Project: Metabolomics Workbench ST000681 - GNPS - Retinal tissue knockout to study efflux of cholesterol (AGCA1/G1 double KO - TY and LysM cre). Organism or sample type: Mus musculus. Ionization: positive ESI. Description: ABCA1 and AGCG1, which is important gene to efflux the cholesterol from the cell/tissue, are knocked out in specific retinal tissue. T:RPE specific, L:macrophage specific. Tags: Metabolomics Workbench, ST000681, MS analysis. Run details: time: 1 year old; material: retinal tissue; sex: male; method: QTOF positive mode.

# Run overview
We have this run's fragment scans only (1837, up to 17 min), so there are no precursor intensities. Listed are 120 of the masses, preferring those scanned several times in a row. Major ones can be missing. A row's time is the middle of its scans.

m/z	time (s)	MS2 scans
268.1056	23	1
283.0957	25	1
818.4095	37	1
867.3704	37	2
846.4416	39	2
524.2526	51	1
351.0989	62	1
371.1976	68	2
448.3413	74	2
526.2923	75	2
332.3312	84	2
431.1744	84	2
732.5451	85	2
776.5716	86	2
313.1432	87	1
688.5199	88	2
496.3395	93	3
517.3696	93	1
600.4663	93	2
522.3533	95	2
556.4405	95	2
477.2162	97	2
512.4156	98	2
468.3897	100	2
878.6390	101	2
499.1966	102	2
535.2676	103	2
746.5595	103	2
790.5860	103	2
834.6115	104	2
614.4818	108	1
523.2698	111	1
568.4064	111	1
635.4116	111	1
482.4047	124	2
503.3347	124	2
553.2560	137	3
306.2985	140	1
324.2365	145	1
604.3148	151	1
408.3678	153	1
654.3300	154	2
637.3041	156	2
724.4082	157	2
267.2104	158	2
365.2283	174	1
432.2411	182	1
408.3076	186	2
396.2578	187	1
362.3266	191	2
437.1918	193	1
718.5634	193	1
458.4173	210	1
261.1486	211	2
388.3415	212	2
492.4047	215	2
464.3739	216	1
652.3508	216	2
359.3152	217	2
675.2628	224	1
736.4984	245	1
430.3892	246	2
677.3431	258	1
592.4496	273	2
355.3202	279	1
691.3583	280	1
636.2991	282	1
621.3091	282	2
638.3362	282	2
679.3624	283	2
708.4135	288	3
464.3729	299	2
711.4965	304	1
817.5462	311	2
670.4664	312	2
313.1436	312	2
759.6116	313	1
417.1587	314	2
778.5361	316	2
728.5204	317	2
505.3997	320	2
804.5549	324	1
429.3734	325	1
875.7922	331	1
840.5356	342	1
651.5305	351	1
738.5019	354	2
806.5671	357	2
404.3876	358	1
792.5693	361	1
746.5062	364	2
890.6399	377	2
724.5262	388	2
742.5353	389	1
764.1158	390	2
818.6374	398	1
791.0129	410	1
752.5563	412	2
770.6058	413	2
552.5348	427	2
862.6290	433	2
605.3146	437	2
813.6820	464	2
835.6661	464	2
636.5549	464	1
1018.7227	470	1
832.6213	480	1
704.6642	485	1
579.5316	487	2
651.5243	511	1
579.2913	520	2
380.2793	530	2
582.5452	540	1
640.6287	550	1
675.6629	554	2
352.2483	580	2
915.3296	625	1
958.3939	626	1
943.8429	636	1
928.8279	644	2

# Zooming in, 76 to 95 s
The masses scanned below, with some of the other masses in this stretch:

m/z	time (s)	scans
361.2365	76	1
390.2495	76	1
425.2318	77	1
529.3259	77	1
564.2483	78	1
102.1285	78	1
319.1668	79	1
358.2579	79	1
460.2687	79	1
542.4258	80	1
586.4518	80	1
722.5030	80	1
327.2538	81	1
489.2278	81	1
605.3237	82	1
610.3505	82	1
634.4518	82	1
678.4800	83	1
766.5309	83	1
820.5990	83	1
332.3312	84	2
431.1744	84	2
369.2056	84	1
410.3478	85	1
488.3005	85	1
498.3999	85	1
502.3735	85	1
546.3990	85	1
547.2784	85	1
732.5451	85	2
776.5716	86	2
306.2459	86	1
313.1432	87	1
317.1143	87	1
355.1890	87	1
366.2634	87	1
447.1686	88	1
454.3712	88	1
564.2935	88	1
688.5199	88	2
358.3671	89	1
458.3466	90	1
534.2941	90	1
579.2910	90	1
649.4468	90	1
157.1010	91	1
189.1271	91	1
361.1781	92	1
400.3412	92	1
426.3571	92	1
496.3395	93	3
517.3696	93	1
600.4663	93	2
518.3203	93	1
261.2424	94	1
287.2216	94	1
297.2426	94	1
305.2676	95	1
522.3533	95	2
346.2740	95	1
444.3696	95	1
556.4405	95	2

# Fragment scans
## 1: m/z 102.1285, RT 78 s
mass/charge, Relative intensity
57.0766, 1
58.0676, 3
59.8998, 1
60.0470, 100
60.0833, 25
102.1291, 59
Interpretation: Tentative composition C6H16N+. Some main peaks are unassigned, so the spectrum may be mixed.

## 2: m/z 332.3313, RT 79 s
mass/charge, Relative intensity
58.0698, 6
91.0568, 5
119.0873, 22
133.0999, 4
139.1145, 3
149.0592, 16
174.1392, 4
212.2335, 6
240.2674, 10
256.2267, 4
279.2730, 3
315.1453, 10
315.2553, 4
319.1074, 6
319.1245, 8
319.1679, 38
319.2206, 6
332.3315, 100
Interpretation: Tentative composition C23H42N+.

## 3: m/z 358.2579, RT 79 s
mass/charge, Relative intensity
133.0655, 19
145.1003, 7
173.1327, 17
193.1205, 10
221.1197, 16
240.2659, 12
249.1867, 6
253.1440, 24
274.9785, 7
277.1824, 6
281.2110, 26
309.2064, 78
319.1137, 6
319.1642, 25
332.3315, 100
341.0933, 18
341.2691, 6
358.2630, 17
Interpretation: Tentative composition C19H36NO5+.

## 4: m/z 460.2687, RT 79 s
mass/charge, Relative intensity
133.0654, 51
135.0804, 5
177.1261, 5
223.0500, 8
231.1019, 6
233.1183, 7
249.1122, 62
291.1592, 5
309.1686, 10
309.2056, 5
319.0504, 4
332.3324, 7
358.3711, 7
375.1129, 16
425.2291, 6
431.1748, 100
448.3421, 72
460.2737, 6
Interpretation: Ion C26H38NO6+, likely [M+NH4]+ of C26H34O6; structure open. Some main peaks are unassigned, so the spectrum may be mixed.

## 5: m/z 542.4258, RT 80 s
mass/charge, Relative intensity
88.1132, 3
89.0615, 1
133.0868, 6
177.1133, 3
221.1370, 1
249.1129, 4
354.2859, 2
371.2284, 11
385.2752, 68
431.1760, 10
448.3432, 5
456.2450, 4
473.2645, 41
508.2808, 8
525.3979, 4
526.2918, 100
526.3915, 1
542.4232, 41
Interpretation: Tentative composition C27H60NO9+. The call may need more than this one scan. Some main peaks are unassigned, so the spectrum may be mixed.

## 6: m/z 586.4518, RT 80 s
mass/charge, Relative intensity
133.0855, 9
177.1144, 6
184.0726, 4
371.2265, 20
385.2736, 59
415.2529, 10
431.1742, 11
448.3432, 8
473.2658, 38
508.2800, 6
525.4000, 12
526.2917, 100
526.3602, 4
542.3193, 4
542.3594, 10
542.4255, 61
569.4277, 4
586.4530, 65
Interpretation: Tentative composition C29H64NO10+. A better scan would help confirm this. Some main peaks are unassigned, so the spectrum may be mixed.

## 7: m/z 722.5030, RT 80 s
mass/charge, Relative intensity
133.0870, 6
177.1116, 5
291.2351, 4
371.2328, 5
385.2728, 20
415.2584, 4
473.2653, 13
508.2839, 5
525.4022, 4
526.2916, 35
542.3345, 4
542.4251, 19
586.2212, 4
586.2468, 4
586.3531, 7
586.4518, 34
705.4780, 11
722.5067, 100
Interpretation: Tentative composition C37H72NO12+. A better scan would help confirm this.
Fragment ions:
  133.0870 C6H13O3+
  177.1116 C8H17O4+
  371.2328 C19H33NO6+•
  385.2728 C25H37O3+
  415.2584 C21H37NO7+•
  525.4022 C27H57O9+
  542.4251 C34H56NO4+
  586.4518 C36H60NO5+
  705.4780 C37H69O12+ loss of NH3
  722.5067 precursor

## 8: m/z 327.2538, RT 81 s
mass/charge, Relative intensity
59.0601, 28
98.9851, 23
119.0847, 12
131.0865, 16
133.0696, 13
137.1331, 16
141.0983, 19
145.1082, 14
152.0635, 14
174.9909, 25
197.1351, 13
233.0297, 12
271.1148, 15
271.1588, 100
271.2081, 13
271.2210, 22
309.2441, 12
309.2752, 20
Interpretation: Tentative composition C19H35O4+. The call may need more than this one scan. Some main peaks are unassigned, so the spectrum may be mixed.

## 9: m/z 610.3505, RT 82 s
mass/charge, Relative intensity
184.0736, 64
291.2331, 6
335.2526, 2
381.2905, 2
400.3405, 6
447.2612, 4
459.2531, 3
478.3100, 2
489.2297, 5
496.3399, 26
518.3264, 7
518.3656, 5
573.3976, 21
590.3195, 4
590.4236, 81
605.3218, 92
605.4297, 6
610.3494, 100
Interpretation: [M+H]+ of PC 24:6, C32H52NO8P (rule-based lipid annotation).
Fragment ions:
  184.0736 C5H15NO4P+
  291.2331 C19H31O2+
  400.3405 C23H46NO4+
  518.3264 C26H49NO7P+ loss of C6H4O
  610.3494 precursor

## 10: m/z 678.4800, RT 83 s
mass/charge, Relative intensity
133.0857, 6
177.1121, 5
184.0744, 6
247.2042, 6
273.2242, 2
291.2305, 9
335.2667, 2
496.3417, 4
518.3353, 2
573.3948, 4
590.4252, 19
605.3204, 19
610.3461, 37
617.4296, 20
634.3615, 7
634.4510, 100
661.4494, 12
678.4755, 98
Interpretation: Tentative composition C35H68NO11+.
Fragment ions:
  133.0857 C6H13O3+
  177.1121 C8H17O4+
  291.2305 C19H31O2+
  590.4252 C31H60NO9+ loss of C4H8O2
  617.4296 C33H61O10+ loss of C2H7NO
  634.4510 C33H64NO10+ loss of C2H4O
  661.4494 C35H65O11+ loss of NH3
  678.4755 precursor

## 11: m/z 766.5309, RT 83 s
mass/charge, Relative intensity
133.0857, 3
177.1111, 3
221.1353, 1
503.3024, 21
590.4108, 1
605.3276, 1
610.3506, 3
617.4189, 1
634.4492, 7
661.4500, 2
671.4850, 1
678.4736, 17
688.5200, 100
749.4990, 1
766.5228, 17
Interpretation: Tentative composition C39H76NO13+. A better scan would help confirm this.

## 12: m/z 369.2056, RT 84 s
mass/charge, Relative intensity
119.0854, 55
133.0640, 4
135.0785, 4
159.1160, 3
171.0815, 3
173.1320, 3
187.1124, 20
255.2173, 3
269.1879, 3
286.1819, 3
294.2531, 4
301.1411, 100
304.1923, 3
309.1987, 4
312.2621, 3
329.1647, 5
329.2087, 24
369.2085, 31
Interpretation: Tentative composition C23H29O4+. A better scan would help confirm this.

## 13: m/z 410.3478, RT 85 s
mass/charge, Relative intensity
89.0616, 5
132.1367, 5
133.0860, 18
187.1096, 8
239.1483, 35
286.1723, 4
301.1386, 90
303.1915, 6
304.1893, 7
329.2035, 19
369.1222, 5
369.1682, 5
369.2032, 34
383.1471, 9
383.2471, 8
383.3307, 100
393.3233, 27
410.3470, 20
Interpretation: Tentative composition C21H48NO6+. Some main peaks are unassigned, so the spectrum may be mixed.

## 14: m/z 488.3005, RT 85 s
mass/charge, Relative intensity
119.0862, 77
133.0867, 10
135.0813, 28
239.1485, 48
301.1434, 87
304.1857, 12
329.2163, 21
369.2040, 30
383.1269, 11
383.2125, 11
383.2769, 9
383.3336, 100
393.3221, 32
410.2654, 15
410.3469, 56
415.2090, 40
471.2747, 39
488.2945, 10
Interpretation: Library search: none. Formula: undetermined. Losses from the precursor: NH3 to 471.2747. Small ions: 135.0813 C9H11O+, 119.0862 C9H11+.

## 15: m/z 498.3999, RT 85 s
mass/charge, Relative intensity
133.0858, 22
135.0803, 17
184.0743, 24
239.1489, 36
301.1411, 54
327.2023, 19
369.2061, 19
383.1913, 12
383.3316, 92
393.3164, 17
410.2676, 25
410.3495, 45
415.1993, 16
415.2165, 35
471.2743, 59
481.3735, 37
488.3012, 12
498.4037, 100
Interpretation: Tentative composition C25H56NO8+. The call may need more than this one scan.

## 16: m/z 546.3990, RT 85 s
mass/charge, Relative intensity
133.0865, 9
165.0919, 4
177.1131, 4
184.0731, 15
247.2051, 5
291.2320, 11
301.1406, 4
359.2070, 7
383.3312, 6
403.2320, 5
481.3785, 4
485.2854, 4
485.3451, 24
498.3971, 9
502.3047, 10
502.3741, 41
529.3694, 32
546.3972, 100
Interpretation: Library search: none. Formula: undetermined. Losses from the precursor: CH4S to 498.3971.

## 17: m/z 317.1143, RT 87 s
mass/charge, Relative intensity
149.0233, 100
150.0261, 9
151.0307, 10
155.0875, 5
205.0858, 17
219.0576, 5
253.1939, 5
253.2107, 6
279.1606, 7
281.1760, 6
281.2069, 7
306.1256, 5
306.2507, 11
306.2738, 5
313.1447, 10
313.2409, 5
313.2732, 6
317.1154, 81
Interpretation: Likely Dibutyl phthalate, CCCCOC(=O)c1ccccc1C(=O)OCCCC or a close isomer (C16H22O4, [M+K]+). A better scan would help confirm this.
Fragment ions:
  149.0233 C8H5O3+
  205.0858 C12H13O3+
  219.0576 C14H12K+
  317.1154 precursor

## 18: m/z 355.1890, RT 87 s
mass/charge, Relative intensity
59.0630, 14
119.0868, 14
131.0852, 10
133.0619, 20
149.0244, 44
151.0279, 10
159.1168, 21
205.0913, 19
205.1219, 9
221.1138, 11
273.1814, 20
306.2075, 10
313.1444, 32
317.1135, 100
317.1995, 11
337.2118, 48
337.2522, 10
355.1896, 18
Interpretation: Tentative composition C22H27O4+. Another ion of the same compound would help confirm this. Some main peaks are unassigned, so the spectrum may be mixed.

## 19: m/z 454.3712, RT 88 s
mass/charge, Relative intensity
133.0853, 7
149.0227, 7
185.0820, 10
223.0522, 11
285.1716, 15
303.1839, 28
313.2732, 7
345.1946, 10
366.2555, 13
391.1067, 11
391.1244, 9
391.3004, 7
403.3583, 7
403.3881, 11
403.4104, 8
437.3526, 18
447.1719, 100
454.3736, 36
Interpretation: Tentative composition C23H52NO7+. A better scan would help confirm this. Some main peaks are unassigned, so the spectrum may be mixed.

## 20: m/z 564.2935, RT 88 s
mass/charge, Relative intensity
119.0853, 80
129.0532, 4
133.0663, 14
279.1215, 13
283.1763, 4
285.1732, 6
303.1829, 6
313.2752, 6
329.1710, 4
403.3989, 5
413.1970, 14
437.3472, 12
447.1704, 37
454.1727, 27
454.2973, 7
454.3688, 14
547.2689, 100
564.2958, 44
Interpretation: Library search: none. Formula: undetermined. Losses from the precursor: NH3 to 547.2689. Small ions: 119.0853 C9H11+.

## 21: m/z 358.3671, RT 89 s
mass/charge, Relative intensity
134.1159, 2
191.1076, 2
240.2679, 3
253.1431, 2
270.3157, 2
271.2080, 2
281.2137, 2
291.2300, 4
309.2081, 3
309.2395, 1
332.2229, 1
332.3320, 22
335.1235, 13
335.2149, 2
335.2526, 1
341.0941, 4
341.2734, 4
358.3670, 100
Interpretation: Tentative composition C22H48NO2+. May be an in-source fragment.

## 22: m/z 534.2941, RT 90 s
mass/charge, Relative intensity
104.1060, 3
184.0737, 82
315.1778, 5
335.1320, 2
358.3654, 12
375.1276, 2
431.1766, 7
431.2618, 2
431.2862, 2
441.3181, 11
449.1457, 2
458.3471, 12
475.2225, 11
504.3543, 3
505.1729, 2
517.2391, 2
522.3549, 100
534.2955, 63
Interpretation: Tentative composition C24H50KNO7P+.

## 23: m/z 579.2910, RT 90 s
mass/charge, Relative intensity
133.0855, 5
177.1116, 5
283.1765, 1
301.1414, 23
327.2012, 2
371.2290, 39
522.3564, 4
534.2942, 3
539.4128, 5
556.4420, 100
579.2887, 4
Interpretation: Tentative composition C32H44NaO8+. Some main peaks are unassigned, so the spectrum may be mixed.

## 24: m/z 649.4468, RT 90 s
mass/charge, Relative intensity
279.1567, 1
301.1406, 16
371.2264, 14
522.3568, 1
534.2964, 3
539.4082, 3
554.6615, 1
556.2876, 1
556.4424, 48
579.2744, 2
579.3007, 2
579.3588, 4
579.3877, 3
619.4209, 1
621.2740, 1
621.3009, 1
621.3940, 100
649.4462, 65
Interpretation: Tentative composition C32H66NaO11+. Another ion of the same compound would help confirm this. Some main peaks are unassigned, so the spectrum may be mixed.

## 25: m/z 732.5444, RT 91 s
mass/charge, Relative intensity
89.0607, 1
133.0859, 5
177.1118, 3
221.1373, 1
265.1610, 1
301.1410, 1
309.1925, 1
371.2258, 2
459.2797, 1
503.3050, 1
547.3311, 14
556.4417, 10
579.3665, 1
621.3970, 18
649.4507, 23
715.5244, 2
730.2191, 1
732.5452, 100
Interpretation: Tentative composition C36H78NO13+.

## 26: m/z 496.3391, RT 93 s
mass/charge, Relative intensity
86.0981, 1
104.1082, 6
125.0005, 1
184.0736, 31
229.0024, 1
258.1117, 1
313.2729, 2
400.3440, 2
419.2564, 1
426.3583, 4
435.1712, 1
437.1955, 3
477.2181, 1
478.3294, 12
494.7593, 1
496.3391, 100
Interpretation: Fragments are those of a lysophosphatidylcholine. Mass fits LPC 16:0, C24H50NO7P, as [M+H]+.
Fragment ions:
  104.1082 C5H14NO+
  125.0005 C2H6O4P+
  184.0736 C5H15NO4P+
  313.2729 C19H37O3+
  400.3440 C23H46NO4+ loss of CH5O3P
  478.3294 C24H49NO6P+ loss of H2O
  496.3391 precursor

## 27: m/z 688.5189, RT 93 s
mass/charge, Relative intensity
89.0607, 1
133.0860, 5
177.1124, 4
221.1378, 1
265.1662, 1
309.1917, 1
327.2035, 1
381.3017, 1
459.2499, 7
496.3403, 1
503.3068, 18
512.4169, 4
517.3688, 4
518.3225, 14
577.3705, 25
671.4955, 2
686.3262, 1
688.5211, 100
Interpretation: Tentative composition C34H74NO12+.

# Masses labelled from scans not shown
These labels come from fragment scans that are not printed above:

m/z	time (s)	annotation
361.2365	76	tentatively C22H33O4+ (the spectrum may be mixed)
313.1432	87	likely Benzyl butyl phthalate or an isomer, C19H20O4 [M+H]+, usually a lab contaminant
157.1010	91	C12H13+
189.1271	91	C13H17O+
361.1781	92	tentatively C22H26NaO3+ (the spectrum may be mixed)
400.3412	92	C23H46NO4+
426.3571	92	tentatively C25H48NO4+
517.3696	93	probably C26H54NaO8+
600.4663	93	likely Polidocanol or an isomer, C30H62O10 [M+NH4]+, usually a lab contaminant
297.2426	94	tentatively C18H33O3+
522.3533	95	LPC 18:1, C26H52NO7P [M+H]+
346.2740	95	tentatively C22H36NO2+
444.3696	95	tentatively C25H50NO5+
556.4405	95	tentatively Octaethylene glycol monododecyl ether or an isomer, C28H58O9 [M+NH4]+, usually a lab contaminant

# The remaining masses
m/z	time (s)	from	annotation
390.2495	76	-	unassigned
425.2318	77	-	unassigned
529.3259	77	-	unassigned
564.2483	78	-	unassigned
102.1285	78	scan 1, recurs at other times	tentatively C6H16N+ (the spectrum may be mixed) (perhaps background, or a peak's tail)
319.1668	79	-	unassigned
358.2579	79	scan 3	tentatively C19H36NO5+
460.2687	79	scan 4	probably C26H34O6 [M+NH4]+ (the spectrum may be mixed)
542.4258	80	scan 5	tentatively C27H60NO9+ (the spectrum may be mixed), in a PEG-type series, so probably a contaminant
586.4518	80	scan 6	tentatively C29H64NO10+ (the spectrum may be mixed), in a PEG-type series, so probably a contaminant
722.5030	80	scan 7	tentatively C37H72NO12+, in a PEG-type series, so probably a contaminant
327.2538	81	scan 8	tentatively C19H35O4+ (the spectrum may be mixed)
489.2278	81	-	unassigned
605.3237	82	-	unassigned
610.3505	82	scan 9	PC 24:6, C32H52NO8P [M+H]+
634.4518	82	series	probably an ethoxylated polymer, one of a series 44.026 Da apart in neutral mass
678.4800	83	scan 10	tentatively C35H68NO11+, in a PEG-type series, so probably a contaminant
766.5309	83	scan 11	tentatively C39H76NO13+, in a PEG-type series, so probably a contaminant
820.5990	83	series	probably an ethoxylated polymer, one of a series 44.026 Da apart in neutral mass
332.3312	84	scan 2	tentatively C23H42N+
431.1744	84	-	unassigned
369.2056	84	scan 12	tentatively C23H29O4+
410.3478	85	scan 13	tentatively C21H48NO6+ (the spectrum may be mixed), in a PEG-type series, so probably a contaminant
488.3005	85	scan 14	unassigned
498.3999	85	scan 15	tentatively C25H56NO8+, in a PEG-type series, so probably a contaminant
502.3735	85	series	probably an ethoxylated polymer, one of a series 44.026 Da apart in neutral mass
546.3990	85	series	probably an ethoxylated polymer, one of a series 44.026 Da apart in neutral mass
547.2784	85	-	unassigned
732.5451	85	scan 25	tentatively C36H78NO13+, in a PEG-type series, so probably a contaminant
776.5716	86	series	probably an ethoxylated polymer, one of a series 44.026 Da apart in neutral mass
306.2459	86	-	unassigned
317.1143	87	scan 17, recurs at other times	likely Dibutyl phthalate or an isomer, C16H22O4 [M+K]+, usually a lab contaminant (perhaps background, or a peak's tail)
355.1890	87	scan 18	tentatively C22H27O4+ (the spectrum may be mixed)
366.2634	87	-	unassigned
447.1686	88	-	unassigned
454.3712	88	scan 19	tentatively C23H52NO7+ (the spectrum may be mixed), in a PEG-type series, so probably a contaminant
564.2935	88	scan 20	unassigned
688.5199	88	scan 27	tentatively C34H74NO12+, in a PEG-type series, so probably a contaminant
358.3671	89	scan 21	tentatively C22H48NO2+
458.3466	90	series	probably an ethoxylated polymer, one of a series 44.026 Da apart in neutral mass
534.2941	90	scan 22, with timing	probably [M+K]+ of the molecule that gives 496.3395 (LPC 16:0)
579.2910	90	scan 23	tentatively C32H44NaO8+ (the spectrum may be mixed)
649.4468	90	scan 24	tentatively C32H66NaO11+ (the spectrum may be mixed)
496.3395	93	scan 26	LPC 16:0, C24H50NO7P [M+H]+
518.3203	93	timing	probably [M+Na]+ of the molecule that gives 496.3395 (LPC 16:0)
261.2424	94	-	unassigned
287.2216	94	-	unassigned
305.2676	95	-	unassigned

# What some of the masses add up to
- At 93 s, 3 masses probably come from one molecule, LPC 16:0 (C24H50NO7P): 496.3395 [M+H]+, 518.3203 [M+Na]+ and 534.2941 [M+K]+.